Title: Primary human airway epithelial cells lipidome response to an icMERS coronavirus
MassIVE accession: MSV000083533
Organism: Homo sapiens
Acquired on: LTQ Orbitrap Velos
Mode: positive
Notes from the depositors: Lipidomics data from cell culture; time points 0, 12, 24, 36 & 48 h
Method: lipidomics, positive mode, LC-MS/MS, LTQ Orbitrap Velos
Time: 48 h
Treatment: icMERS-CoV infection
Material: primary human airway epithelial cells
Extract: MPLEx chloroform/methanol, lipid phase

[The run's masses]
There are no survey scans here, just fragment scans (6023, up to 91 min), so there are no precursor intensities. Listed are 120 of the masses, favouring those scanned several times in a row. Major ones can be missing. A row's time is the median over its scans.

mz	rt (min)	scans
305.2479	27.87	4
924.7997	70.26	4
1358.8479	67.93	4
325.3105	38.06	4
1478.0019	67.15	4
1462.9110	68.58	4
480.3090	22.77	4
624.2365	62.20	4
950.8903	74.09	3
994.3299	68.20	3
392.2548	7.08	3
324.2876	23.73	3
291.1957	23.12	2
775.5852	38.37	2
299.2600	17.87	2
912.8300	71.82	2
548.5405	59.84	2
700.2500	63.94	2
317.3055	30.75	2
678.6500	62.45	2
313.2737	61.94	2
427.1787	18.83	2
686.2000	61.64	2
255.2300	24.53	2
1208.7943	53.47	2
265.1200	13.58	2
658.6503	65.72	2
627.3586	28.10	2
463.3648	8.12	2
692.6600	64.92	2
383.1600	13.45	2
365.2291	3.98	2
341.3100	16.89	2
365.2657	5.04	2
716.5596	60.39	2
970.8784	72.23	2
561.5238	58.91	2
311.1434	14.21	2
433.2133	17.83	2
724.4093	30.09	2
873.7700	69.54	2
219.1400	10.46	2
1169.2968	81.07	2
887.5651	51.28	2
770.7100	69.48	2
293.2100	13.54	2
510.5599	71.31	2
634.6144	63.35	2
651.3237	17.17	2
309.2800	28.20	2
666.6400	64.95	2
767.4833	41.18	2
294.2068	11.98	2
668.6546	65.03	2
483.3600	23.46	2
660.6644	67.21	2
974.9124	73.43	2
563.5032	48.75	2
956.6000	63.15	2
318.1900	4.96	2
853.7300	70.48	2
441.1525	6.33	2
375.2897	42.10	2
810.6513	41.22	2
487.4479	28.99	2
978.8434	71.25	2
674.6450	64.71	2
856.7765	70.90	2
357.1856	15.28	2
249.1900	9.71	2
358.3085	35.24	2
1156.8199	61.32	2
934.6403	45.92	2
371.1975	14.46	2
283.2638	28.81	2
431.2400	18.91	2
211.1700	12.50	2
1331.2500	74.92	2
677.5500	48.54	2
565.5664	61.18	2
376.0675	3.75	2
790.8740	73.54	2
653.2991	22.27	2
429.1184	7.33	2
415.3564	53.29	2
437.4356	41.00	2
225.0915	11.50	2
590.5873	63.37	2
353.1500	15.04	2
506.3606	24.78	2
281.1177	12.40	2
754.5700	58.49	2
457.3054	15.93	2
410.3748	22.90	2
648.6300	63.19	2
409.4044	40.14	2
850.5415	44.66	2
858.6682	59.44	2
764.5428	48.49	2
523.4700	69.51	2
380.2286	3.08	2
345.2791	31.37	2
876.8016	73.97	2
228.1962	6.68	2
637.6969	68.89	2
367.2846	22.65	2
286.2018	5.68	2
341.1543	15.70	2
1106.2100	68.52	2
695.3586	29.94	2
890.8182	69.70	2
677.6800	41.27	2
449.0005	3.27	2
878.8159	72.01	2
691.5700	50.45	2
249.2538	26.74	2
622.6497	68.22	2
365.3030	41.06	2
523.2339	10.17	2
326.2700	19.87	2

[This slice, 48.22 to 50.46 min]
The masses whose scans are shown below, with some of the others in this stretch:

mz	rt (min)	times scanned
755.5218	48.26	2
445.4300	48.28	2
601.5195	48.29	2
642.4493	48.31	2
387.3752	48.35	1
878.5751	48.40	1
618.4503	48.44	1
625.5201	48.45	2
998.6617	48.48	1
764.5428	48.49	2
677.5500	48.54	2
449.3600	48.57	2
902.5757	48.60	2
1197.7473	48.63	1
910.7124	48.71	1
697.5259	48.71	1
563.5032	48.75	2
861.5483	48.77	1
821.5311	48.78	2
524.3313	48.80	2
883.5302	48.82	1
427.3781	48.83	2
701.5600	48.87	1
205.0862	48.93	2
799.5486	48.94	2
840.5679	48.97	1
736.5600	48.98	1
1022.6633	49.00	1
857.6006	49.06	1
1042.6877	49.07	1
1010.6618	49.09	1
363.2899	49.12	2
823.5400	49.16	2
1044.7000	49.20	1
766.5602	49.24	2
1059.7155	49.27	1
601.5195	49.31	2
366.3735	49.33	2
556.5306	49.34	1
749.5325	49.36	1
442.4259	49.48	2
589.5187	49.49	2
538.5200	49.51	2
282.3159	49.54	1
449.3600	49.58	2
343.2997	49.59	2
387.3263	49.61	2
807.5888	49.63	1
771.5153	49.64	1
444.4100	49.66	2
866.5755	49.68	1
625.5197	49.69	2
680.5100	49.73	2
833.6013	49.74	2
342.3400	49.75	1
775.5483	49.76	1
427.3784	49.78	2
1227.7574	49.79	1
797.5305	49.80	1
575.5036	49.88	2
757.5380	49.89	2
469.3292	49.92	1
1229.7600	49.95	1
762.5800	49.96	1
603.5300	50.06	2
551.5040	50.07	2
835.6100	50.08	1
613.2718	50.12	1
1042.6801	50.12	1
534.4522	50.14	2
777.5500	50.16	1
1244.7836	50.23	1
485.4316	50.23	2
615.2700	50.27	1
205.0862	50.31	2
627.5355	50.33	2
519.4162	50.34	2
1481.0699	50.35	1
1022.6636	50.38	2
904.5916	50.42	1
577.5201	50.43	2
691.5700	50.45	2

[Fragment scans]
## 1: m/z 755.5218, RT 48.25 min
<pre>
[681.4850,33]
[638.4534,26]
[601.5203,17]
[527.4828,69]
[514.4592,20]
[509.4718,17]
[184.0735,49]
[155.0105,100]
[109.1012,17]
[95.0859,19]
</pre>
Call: Small ions: 109.1012 C8H13+, 95.0859 C7H11+.

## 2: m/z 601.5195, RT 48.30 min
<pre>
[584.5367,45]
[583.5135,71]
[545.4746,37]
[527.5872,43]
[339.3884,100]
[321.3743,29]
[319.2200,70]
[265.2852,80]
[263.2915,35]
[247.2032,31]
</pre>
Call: Best ion formula, uncertain: C39H69O4+. This scan alone may not settle the call.

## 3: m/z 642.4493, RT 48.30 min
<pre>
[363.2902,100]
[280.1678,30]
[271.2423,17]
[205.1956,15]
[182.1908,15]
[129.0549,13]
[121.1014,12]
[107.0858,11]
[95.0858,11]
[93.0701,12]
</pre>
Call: Composition C35H65NO7P+; not identified further. Estimated probability 1.00.
Peak assignments:
- 93.0701 C7H9+
- 95.0858 C7H11+
- 107.0858 C8H11+
- 121.1014 C9H13+
- 129.0549 C6H9O3+
- 182.1908 C12H24N+
- 205.1956 C15H25+
- 271.2423 C20H31+
- 280.1678 C12H27NO4P+
- 363.2902 C23H39O3+

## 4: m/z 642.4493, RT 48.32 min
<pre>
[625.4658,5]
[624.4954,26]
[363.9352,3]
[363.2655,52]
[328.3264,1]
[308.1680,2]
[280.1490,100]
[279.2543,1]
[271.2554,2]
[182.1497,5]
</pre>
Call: Composition C35H65NO7P+; not identified further. This scan alone may not settle the call.

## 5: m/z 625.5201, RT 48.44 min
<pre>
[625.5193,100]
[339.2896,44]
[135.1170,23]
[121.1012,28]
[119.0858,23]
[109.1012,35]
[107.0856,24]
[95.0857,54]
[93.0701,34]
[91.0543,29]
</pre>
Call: C41H69O4+; most likely C41H70O5 as [M+H-H2O]+. No structure assigned. Estimated probability 0.98. Likely class: Glycerolipids.
Peak assignments:
- 91.0543 C7H7+
- 93.0701 C7H9+
- 95.0857 C7H11+
- 107.0856 C8H11+
- 109.1012 C8H13+
- 119.0858 C9H11+
- 121.1012 C9H13+
- 135.1170 C10H15+
- 339.2896 C21H39O3+
- 625.5193 C41H69O4+ precursor

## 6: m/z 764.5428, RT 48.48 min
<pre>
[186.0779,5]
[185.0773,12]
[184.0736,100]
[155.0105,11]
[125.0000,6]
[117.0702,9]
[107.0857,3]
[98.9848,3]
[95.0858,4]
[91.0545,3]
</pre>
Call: A weak lead: PS 34:0, C40H78NO10P, [M+H]+. This scan alone may not settle the call. Estimated probability 0.66.
Peak assignments:
- 95.0858 C7H11+
- 117.0702 C9H9+
- 125.0000 C2H6O4P+
- 155.0105 C3H8O5P+
- 184.0736 C5H15NO4P+

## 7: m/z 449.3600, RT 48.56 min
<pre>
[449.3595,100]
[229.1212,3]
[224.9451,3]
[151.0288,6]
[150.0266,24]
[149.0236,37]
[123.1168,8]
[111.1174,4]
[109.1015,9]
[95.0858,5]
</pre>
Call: Best ion formula, uncertain: C26H50NaO4+. This ion alone may not settle the call.

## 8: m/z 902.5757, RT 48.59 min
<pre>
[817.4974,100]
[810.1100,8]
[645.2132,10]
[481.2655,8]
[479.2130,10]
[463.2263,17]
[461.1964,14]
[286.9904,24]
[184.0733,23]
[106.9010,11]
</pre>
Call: Best ion formula, uncertain: C47H85NO13P+.

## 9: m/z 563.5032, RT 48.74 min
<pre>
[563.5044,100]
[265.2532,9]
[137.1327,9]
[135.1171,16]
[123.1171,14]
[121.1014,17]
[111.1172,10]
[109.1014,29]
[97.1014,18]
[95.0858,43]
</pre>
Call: Best ion formula, uncertain: C36H67O4+.
Peak assignments:
- 95.0858 C7H11+
- 97.1014 C7H13+
- 109.1014 C8H13+
- 111.1172 C8H15+
- 121.1014 C9H13+
- 123.1171 C9H15+
- 135.1171 C10H15+
- 137.1327 C10H17+
- 265.2532 C18H33O+
- 563.5044 C36H67O4+ precursor

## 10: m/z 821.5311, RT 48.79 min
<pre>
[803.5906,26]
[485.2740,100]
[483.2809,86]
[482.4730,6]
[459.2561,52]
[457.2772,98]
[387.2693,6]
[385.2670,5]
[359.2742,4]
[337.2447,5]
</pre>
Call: Best ion formula, uncertain: C44H79NaO10P+. This ion alone may not settle the call.

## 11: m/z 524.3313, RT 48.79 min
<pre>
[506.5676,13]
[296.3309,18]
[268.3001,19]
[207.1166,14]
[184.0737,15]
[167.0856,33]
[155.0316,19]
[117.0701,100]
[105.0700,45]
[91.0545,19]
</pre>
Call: Best ion formula, uncertain: C39H42N+. Estimated probability 0.51.
Peak assignments:
- 91.0545 C7H7+
- 105.0700 C8H9+
- 117.0701 C9H9+
- 167.0856 C13H11+
- 207.1166 C16H15+

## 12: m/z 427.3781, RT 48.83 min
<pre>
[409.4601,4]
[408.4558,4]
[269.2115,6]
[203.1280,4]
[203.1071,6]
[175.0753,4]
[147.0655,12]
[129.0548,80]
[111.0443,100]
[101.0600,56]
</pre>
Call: C26H51O4+; most likely C26H50O4 as [M+H]+. No structure assigned. Estimated probability 0.98.
Candidates for C26H50O4 [M+H]+, with the chance of each:
- bis(8-methylnonyl) hexanedioate, CC(C)CCCCCCCOC(=O)CCCCC(=O)OCCCCCCCC(C)C, p=21%
- didecyl hexanedioate, CCCCCCCCCCOC(=O)CCCCC(=O)OCCCCCCCCCC, p=8%
- bis(5-methyl-2-propan-2-ylhexyl) hexanedioate, CC(C)CCC(COC(=O)CCCCC(=O)OCC(CCC(C)C)C(C)C)C(C)C, p=3%
- something else, p=68%
Peak assignments:
- 101.0600 C5H9O2+
- 111.0443 C6H7O2+
- 129.0548 C6H9O3+
- 147.0655 C6H11O4+
- 269.2115 C16H29O3+

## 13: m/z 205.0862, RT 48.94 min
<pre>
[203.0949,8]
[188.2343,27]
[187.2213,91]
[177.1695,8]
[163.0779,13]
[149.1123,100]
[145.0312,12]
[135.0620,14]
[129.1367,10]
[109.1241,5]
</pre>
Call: Best ion formula, uncertain: C12H13O3+. This scan alone may not settle the call. Some main peaks are unassigned, so the spectrum may be mixed.

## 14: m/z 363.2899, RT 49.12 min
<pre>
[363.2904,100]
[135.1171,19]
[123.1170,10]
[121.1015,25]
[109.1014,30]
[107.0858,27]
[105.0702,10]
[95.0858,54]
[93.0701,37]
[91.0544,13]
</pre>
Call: Composition C23H39O3+; not identified further. Estimated probability 1.00.
Peak assignments:
- 91.0544 C7H7+
- 93.0701 C7H9+
- 95.0858 C7H11+
- 105.0702 C8H9+
- 107.0858 C8H11+
- 109.1014 C8H13+
- 121.1015 C9H13+
- 123.1170 C9H15+
- 135.1171 C10H15+
- 363.2904 C23H39O3+ precursor

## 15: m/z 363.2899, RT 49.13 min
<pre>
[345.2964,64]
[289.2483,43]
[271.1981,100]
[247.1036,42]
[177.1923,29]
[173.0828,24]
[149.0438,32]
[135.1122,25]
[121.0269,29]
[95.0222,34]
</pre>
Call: Composition C23H39O3+; not identified further. This scan alone may not settle the call. Some main peaks are unassigned, so the spectrum may be mixed.

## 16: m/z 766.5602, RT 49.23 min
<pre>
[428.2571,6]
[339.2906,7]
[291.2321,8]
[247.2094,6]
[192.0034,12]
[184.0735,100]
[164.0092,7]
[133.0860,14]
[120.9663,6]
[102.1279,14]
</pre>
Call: Best ion formula, uncertain: C40H81NO10P+. This scan alone may not settle the call. Estimated probability 0.73.
Peak assignments:
- 184.0735 C5H15NO4P+
- 291.2321 C19H31O2+
- 339.2906 C21H39O3+

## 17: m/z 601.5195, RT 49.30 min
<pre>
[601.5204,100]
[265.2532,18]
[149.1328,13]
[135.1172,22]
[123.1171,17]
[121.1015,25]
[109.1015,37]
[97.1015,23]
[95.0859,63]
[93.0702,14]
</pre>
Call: C39H69O4+; most likely C39H70O5 as [M+H-H2O]+. No structure assigned. Estimated probability 0.83.
Peak assignments:
- 93.0702 C7H9+
- 95.0859 C7H11+
- 97.1015 C7H13+
- 109.1015 C8H13+
- 121.1015 C9H13+
- 123.1171 C9H15+
- 135.1172 C10H15+
- 149.1328 C11H17+
- 265.2532 C18H33O+
- 601.5204 C39H69O4+ precursor

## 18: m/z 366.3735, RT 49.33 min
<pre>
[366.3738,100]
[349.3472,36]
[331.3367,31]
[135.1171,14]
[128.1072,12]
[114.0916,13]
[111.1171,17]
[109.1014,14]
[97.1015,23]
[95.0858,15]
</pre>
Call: C24H48NO+; most likely C24H47NO as [M+H]+. No structure assigned. Estimated probability 0.98.
Peak assignments:
- 95.0858 C7H11+
- 97.1015 C7H13+
- 109.1014 C8H13+
- 111.1171 C8H15+
- 114.0916 C6H12NO+
- 128.1072 C7H14NO+
- 135.1171 C10H15+
- 331.3367 C24H43+
- 349.3472 C24H45O+
- 366.3738 C24H48NO+ precursor

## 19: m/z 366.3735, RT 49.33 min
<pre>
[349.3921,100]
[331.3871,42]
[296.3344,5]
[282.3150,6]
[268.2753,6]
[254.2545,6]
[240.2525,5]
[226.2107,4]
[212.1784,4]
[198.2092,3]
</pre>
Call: Composition C24H48NO+; not identified further. This scan alone may not settle the call. Some main peaks are unassigned, so the spectrum may be mixed.

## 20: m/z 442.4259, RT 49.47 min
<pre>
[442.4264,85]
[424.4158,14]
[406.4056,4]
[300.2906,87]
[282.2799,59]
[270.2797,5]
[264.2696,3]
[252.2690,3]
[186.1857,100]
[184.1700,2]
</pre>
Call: Likely the lipid Cer 27:0;O2 (C27H55NO3, [M+H]+). Estimated probability 0.75.
Peak assignments:
- 186.1857 C11H24NO+
- 270.2797 C17H36NO+
- 282.2799 C18H36NO+
- 300.2906 C18H38NO2+
- 424.4158 C27H54NO2+
- 442.4264 C27H56NO3+ precursor

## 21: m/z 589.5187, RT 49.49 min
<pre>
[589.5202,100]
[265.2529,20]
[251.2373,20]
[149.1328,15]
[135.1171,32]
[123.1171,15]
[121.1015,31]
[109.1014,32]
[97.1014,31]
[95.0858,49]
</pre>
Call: C38H69O4+; most likely C38H70O5 as [M+H-H2O]+. No structure assigned. Estimated probability 0.94. Likely class: Glycerolipids.
Peak assignments:
- 95.0858 C7H11+
- 97.1014 C7H13+
- 109.1014 C8H13+
- 121.1015 C9H13+
- 123.1171 C9H15+
- 135.1171 C10H15+
- 149.1328 C11H17+
- 251.2373 C17H31O+
- 265.2529 C18H33O+
- 589.5202 C38H69O4+ precursor

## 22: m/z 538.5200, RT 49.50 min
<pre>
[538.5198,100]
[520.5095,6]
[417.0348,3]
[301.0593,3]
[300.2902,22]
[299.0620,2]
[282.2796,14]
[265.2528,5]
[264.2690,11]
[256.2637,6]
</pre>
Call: ceramide; Cer 18:1;O2/16:0; C34H67NO3; [M+H]+.
Peak assignments:
- 256.2637 C16H34NO+
- 264.2690 C18H34N+
- 265.2528 C18H33O+
- 282.2796 C18H36NO+
- 300.2902 C18H38NO2+
- 520.5095 C34H66NO2+
- 538.5198 C34H68NO3+ precursor

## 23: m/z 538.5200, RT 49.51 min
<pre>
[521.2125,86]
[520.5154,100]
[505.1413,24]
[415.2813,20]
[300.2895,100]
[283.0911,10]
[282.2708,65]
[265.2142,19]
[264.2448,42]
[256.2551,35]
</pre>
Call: Best ion formula, uncertain: C34H68NO3+.

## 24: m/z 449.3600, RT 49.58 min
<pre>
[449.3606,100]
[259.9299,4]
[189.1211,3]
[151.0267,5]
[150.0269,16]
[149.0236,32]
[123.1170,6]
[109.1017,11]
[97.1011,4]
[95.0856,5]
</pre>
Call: Small ions: 123.1170 C9H15+, 109.1017 C8H13+, 97.1011 C7H13+, 95.0856 C7H11+.

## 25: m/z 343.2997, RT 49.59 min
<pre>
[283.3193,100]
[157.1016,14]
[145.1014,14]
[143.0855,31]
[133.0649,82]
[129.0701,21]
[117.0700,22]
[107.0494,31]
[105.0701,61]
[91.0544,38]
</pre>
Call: Best ion formula, uncertain: C24H39O+. Estimated probability 0.67.
Candidates for C24H38O [M+H]+, with the chance of each:
- 1-phenyloctadec-1-en-3-one, CCCCCCCCCCCCCCCC(=O)C=Cc1ccccc1, p=12%
- 1-phenyloctadec-2-en-1-one, CCCCCCCCCCCCCCCC=CC(=O)c1ccccc1 (in silico), p=3%
- something else, p=85%
Peak assignments:
- 91.0544 C7H7+
- 105.0701 C8H9+
- 107.0494 C7H7O+
- 117.0700 C9H9+
- 129.0701 C10H9+
- 133.0649 C9H9O+
- 143.0855 C11H11+
- 145.1014 C11H13+
- 157.1016 C12H13+

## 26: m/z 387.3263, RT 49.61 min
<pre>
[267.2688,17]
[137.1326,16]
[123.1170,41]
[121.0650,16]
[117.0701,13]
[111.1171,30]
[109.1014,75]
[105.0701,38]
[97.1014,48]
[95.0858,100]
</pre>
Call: Composition C26H43O2+; not identified further. Estimated probability 0.99.
Peak assignments:
- 95.0858 C7H11+
- 97.1014 C7H13+
- 105.0701 C8H9+
- 109.1014 C8H13+
- 111.1171 C8H15+
- 117.0701 C9H9+
- 121.0650 C8H9O+
- 123.1170 C9H15+
- 137.1326 C10H17+
- 267.2688 C18H35O+

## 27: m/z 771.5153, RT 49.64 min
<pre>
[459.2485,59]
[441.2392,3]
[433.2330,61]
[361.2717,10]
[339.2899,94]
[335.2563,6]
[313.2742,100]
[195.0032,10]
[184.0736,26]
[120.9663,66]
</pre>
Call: Best ion formula, uncertain: C40H77NaO10P+.
Peak assignments:
- 195.0032 C3H9NaO6P+
- 313.2742 C19H37O3+
- 335.2563 C19H36NaO3+
- 339.2899 C21H39O3+
- 361.2717 C21H38NaO3+
- 433.2330 C19H39NaO7P+
- 459.2485 C21H41NaO7P+

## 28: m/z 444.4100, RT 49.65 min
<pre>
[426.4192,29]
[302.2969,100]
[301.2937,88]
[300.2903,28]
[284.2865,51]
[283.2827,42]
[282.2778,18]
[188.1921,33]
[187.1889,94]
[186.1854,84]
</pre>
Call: Unknown.

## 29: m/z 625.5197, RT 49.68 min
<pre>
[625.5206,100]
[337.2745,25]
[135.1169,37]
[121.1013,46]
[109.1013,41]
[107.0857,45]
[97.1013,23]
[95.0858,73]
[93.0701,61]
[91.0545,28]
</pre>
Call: C41H69O4+; most likely C41H70O5 as [M+H-H2O]+. No structure assigned. Estimated probability 0.94. Likely class: Glycerolipids.
Peak assignments:
- 91.0545 C7H7+
- 93.0701 C7H9+
- 95.0858 C7H11+
- 97.1013 C7H13+
- 107.0857 C8H11+
- 109.1013 C8H13+
- 121.1013 C9H13+
- 135.1169 C10H15+
- 337.2745 C21H37O3+
- 625.5206 C41H69O4+ precursor

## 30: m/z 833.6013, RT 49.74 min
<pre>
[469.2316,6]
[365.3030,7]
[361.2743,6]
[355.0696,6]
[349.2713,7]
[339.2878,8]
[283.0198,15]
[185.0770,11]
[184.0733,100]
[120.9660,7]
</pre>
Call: A weak lead: PC 36:3;O2, C44H82NO10P, [M+NH4]+. Estimated probability 0.58.
Peak assignments:
- 184.0733 C5H15NO4P+
- 349.2713 C17H37N2O5+
- 361.2743 C23H37O3+
- 365.3030 C18H41N2O5+
- 469.2316 C19H38N2O9P+

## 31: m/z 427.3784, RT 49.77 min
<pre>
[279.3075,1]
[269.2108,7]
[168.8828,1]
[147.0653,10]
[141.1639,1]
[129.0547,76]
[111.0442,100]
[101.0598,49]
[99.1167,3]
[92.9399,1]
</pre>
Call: C26H51O4+; most likely C26H50O4 as [M+H]+. No structure assigned. Estimated probability 0.99.
Candidates for C26H50O4 [M+H]+, with the chance of each:
- bis(8-methylnonyl) hexanedioate, CC(C)CCCCCCCOC(=O)CCCCC(=O)OCCCCCCCC(C)C, p=21%
- didecyl hexanedioate, CCCCCCCCCCOC(=O)CCCCC(=O)OCCCCCCCCCC, p=8%
- bis(5-methyl-2-propan-2-ylhexyl) hexanedioate, CC(C)CCC(COC(=O)CCCCC(=O)OCC(CCC(C)C)C(C)C)C(C)C, p=3%
- something else, p=68%
Peak assignments:
- 101.0598 C5H9O2+
- 111.0442 C6H7O2+
- 129.0547 C6H9O3+
- 147.0653 C6H11O4+
- 269.2108 C16H29O3+

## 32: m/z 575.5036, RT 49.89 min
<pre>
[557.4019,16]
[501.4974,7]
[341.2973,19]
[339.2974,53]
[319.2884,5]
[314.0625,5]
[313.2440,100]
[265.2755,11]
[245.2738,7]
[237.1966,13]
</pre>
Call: Best ion formula, uncertain: C37H67O4+. This scan alone may not settle the call. Some main peaks are unassigned, so the spectrum may be mixed.

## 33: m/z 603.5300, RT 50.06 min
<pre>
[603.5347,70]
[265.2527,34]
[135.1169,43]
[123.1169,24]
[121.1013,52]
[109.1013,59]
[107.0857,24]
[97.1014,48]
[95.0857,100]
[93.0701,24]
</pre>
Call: Small ions: 135.1169 C10H15+, 123.1169 C9H15+, 121.1013 C9H13+, 109.1013 C8H13+, 107.0857 C8H11+, 97.1014 C7H13+, 95.0857 C7H11+, 93.0701 C7H9+.

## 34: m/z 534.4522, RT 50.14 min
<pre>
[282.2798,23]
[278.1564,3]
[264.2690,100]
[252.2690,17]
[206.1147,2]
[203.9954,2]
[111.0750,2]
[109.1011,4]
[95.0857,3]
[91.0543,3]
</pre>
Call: Composition C33H60NO4+; not identified further. Estimated probability 0.95.
Peak assignments:
- 109.1011 C8H13+
- 252.2690 C17H34N+
- 264.2690 C18H34N+
- 282.2798 C18H36NO+

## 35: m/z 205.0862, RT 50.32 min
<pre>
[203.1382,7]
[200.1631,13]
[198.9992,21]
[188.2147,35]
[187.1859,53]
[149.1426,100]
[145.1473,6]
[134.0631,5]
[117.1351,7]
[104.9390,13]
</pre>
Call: Best ion formula, uncertain: C12H13O3+. This scan alone may not settle the call. Some main peaks are unassigned, so the spectrum may be mixed.

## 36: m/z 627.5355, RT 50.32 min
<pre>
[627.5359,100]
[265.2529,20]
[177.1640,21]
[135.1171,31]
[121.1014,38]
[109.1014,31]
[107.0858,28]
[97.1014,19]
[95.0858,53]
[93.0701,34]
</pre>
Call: C41H71O4+; most likely C41H72O5 as [M+H-H2O]+. No structure assigned. Estimated probability 0.99. Likely class: Glycerolipids.
Peak assignments:
- 93.0701 C7H9+
- 95.0858 C7H11+
- 97.1014 C7H13+
- 107.0858 C8H11+
- 109.1014 C8H13+
- 121.1014 C9H13+
- 135.1171 C10H15+
- 177.1640 C13H21+
- 265.2529 C18H33O+
- 627.5359 C41H71O4+ precursor

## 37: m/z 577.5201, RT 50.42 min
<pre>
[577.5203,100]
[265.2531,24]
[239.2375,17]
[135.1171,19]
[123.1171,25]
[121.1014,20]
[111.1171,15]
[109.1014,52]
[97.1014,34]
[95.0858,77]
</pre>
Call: Composition C37H69O4+; not identified further. Estimated probability 1.00.
Peak assignments:
- 95.0858 C7H11+
- 97.1014 C7H13+
- 109.1014 C8H13+
- 111.1171 C8H15+
- 121.1014 C9H13+
- 123.1171 C9H15+
- 135.1171 C10H15+
- 239.2375 C16H31O+
- 265.2531 C18H33O+
- 577.5203 C37H69O4+ precursor

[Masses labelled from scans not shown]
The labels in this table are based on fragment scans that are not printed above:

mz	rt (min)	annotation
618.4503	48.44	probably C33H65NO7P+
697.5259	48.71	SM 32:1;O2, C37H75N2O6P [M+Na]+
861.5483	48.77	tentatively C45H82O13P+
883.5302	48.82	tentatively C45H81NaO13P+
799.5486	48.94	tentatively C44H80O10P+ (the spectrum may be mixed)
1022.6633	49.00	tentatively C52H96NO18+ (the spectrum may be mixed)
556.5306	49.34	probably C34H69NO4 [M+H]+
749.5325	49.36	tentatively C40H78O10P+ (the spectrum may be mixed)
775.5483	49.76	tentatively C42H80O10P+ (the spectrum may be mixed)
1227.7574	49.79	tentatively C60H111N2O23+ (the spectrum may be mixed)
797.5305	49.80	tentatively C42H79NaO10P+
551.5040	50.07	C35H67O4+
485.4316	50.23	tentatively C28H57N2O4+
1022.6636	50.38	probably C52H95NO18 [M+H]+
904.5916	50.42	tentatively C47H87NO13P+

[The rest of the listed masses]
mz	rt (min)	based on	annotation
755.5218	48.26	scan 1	unlabelled
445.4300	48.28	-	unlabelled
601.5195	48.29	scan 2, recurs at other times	tentatively C39H69O4+ (perhaps background, or a peak's tail)
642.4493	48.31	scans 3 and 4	C35H65NO7P+
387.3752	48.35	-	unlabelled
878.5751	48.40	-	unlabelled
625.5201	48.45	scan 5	probably C41H70O5 [M+H-H2O]+
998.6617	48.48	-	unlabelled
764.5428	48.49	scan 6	tentatively PS 34:0, C40H78NO10P [M+H]+
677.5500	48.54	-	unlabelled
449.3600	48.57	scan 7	tentatively C26H50NaO4+
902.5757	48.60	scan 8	tentatively C47H85NO13P+
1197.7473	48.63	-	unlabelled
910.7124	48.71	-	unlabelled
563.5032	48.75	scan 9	tentatively C36H67O4+
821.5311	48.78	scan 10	tentatively C44H79NaO10P+
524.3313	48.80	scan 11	tentatively C39H42N+
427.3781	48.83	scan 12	probably C26H50O4 [M+H]+
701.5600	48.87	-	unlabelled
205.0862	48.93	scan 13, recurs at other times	tentatively C12H13O3+ (the spectrum may be mixed) (perhaps background, or a peak's tail)
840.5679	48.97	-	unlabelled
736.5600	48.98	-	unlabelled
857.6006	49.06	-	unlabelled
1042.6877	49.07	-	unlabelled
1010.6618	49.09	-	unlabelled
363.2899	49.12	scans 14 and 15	C23H39O3+
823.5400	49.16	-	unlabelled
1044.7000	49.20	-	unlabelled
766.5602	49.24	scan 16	tentatively C40H81NO10P+
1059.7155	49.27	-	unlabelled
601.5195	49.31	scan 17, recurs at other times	probably C39H70O5 [M+H-H2O]+ (perhaps background, or a peak's tail)
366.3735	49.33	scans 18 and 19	probably C24H47NO [M+H]+
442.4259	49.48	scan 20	likely Cer 27:0;O2, C27H55NO3 [M+H]+
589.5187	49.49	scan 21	probably C38H70O5 [M+H-H2O]+
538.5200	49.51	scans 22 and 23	Cer 18:1;O2/16:0, C34H67NO3 [M+H]+
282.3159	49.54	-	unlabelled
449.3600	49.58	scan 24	unlabelled
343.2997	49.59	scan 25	tentatively C24H39O+
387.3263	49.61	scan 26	C26H43O2+
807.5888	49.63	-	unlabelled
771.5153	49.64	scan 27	tentatively C40H77NaO10P+
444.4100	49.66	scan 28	unlabelled
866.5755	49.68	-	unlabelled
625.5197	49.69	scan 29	probably C41H70O5 [M+H-H2O]+
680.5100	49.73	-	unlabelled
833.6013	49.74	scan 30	tentatively PC 36:3;O2, C44H82NO10P [M+NH4]+
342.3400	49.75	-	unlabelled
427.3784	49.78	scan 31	probably C26H50O4 [M+H]+
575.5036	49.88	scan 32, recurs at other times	tentatively C37H67O4+ (the spectrum may be mixed) (perhaps background, or a peak's tail)
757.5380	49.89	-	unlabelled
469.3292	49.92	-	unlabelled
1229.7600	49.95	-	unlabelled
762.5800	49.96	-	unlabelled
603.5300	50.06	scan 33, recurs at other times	unlabelled (perhaps background, or a peak's tail)
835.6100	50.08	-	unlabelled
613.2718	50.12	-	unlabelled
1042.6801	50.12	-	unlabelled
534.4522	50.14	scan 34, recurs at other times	C33H60NO4+ (perhaps background, or a peak's tail)
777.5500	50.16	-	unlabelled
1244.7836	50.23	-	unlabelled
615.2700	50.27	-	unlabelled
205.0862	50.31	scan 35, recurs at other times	tentatively C12H13O3+ (the spectrum may be mixed) (perhaps background, or a peak's tail)
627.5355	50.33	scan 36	probably C41H72O5 [M+H-H2O]+
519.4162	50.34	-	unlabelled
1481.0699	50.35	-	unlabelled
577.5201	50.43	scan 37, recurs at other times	C37H69O4+ (perhaps background, or a peak's tail)
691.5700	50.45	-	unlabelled